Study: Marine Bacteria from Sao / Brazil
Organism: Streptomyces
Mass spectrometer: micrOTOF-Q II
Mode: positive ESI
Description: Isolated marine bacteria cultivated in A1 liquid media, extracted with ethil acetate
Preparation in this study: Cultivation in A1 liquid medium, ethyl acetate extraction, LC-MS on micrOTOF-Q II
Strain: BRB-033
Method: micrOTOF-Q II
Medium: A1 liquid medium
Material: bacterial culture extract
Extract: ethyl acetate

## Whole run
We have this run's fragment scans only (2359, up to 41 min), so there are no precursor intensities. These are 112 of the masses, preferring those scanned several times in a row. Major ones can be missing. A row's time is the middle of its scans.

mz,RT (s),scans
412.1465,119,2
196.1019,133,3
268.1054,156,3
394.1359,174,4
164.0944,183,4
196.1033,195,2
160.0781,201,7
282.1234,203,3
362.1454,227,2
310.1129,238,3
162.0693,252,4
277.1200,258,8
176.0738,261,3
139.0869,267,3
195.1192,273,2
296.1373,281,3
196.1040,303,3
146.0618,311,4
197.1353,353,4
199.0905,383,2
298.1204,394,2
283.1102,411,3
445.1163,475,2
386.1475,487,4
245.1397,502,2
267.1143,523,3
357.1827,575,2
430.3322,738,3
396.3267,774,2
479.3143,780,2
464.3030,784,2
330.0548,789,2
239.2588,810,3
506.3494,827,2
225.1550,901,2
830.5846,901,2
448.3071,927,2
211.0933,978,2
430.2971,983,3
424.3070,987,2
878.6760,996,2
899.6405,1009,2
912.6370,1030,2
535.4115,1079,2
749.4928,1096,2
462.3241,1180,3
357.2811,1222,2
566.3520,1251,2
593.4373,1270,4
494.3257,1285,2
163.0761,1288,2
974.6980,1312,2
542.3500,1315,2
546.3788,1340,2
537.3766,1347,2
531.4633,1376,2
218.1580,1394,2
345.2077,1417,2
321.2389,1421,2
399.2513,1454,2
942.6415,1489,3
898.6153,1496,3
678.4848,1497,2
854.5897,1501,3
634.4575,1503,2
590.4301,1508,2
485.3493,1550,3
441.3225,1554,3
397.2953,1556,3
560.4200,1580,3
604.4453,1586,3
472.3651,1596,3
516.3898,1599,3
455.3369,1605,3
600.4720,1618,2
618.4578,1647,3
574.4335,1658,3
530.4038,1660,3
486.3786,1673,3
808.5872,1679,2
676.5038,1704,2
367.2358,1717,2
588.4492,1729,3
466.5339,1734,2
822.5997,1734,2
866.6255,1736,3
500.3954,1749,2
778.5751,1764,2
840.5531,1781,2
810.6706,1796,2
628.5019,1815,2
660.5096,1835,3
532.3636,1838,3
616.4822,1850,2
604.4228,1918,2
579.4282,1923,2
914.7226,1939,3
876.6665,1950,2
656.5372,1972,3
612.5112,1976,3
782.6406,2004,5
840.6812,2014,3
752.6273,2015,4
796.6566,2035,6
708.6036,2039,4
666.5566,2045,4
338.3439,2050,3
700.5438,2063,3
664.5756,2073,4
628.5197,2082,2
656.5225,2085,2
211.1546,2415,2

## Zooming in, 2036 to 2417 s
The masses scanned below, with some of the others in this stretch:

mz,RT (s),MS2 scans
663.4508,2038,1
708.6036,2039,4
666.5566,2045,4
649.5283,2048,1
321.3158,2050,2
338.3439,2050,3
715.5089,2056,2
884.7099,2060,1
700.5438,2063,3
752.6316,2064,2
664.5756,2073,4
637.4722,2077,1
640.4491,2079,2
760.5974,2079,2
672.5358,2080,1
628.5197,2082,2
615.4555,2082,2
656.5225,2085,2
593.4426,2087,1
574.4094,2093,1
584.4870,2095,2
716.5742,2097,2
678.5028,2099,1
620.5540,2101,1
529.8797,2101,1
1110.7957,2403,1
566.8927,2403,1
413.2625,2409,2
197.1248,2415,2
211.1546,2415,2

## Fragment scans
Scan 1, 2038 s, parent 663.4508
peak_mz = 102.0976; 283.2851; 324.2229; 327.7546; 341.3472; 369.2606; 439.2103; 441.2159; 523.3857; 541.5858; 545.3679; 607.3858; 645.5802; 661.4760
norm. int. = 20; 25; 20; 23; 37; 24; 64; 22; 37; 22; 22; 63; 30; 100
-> Best ion formula, uncertain: C42H64O4P+. This scan alone may not settle the call.

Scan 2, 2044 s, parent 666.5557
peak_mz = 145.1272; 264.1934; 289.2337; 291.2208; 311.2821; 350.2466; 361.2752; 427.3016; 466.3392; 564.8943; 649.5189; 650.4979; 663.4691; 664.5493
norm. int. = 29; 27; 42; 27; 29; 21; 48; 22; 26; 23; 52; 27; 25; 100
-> Losses from the precursor: NH3 to 649.5189.

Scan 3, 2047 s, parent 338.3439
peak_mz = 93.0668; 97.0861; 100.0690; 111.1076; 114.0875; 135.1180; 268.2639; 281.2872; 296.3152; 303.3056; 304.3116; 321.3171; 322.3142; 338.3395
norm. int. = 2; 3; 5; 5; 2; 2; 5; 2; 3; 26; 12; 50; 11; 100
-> C22H44NO+; most likely C22H43NO as [M+H]+. No structure assigned. Confidence 0.77.
Peaks: 135.1180: C10H15+; 268.2639: C17H34NO+ (C5H10 lost); 303.3056: C22H39+ (H2O + NH3 lost); 321.3171: C22H41O+ (NH3 lost); 338.3395: C22H44NO+ precursor

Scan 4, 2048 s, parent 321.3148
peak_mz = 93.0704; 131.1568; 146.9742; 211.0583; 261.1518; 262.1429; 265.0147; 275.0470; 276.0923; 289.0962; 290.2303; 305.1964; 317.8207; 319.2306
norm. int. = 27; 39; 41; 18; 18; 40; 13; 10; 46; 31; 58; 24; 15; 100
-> Appears at about the same time as scan 3, and the two masses fit one molecule, C22H43NO, as [M+H]+ there and [M+H-NH3]+ here. That would make the ion C22H41O+.

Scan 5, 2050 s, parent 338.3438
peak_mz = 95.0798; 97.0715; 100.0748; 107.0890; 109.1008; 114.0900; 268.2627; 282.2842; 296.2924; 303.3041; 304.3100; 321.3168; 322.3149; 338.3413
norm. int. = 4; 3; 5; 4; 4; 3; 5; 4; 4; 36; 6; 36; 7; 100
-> C22H44NO+; most likely C22H43NO as [M+H]+. No structure assigned. Confidence 0.89.
Peaks: 100.0748: C5H10NO+; 109.1008: C8H13+; 114.0900: C6H12NO+; 268.2627: C17H34NO+ (C5H10 lost); 296.2924: C19H38NO+ (C3H6 lost); 303.3041: C22H39+ (H2O + NH3 lost); 321.3168: C22H41O+ (NH3 lost); 338.3413: C22H44NO+ precursor

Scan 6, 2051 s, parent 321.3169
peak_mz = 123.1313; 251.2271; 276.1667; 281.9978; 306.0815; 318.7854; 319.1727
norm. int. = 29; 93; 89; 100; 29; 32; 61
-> Elutes with scan 3, and the two masses fit one molecule, C22H43NO, as [M+H]+ there and [M+H-NH3]+ here. That would make the ion C22H41O+.

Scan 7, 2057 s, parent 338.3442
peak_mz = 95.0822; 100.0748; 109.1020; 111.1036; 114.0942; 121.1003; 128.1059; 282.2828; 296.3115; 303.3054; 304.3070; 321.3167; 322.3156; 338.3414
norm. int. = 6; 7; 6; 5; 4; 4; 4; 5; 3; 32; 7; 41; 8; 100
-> A weak lead: FA 22:1 amide, C22H43NO, [M+H]+. Confidence 0.69.
Peaks: 100.0748: C5H10NO+; 109.1020: C8H13+; 121.1003: C9H13+; 128.1059: C7H14NO+; 303.3054: C22H39+ (H2O + NH3 lost); 321.3167: C22H41O+ (NH3 lost); 338.3414: C22H44NO+ precursor

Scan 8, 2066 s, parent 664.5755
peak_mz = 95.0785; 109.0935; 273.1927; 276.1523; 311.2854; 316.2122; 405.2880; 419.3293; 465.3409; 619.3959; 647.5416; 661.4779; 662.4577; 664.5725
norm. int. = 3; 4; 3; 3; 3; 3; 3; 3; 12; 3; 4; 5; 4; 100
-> Losses from the precursor: NH3 to 647.5416.

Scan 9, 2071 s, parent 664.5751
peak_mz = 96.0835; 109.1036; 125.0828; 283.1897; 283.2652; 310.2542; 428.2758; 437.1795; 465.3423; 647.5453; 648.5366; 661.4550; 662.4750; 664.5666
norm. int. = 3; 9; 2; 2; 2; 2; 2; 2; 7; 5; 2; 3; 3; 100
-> Losses from the precursor: NH3 to 647.5453.

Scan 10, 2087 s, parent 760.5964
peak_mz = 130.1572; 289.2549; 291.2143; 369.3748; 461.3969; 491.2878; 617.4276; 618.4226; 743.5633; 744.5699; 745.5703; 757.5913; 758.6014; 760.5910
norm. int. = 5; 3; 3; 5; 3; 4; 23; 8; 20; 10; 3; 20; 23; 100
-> Losses from the precursor: NH3 to 743.5633. Fragments with one fitting formula: 130.1572 C8H20N+.

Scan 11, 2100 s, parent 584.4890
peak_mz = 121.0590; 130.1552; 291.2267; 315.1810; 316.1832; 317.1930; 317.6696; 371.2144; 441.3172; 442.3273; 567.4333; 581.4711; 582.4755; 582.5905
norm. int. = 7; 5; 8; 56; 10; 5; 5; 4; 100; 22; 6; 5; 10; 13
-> Tentative formulas, best first: C34H66NO6+ 0.29.

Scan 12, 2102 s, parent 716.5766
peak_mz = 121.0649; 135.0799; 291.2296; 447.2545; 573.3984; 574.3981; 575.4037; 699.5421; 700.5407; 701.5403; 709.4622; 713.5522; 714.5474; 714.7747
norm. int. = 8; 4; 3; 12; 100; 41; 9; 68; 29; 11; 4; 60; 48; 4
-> Losses from the precursor: NH3 to 699.5421. Tentative formulas, best first: C44H79NO4P+ 0.08.

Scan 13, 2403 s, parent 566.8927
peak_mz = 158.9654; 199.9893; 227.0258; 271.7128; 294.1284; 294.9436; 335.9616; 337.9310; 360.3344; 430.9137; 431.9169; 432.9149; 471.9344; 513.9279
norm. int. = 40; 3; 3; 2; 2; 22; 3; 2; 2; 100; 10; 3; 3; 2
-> Reads as salt cluster ion. Confidence 0.80.

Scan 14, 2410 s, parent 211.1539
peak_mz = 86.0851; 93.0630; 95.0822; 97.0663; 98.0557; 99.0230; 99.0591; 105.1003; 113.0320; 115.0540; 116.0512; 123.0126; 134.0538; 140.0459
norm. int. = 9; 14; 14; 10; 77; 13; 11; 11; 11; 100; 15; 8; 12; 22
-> Fragments with one fitting formula: 105.1003 C4H13N2O+.

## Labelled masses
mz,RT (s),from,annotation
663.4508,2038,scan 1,tentatively C42H64O4P+
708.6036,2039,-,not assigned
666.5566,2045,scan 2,not assigned
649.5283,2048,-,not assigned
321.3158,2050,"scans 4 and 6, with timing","probably [M+H-NH3]+ of the molecule that gives 338.3439 (tentatively FA 22:1 amide), usually a lab contaminant"
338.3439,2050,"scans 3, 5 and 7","tentatively FA 22:1 amide, C22H43NO [M+H]+, usually a lab contaminant"
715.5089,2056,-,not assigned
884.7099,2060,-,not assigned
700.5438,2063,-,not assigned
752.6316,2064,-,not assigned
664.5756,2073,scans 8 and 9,not assigned
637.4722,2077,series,"likely a PEG-type polymer or detergent, one of a series with steps of C2H4O"
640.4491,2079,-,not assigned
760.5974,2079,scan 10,not assigned
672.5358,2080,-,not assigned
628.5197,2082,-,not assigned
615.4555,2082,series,"likely a PEG-type polymer or detergent, one of a series with steps of C2H4O"
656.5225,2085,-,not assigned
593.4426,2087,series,"likely a PEG-type polymer or detergent, one of a series with steps of C2H4O"
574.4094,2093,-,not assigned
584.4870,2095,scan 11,not assigned
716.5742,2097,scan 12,not assigned
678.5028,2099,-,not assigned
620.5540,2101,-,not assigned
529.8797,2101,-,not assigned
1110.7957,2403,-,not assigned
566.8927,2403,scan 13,probably a salt cluster ion
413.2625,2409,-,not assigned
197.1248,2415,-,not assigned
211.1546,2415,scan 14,not assigned

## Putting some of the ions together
- At 2050 s, 2 masses probably come from one molecule, tentatively FA 22:1 amide (C22H43NO), usually a lab contaminant: 338.3439 [M+H]+ and 321.3158 [M+H-NH3]+.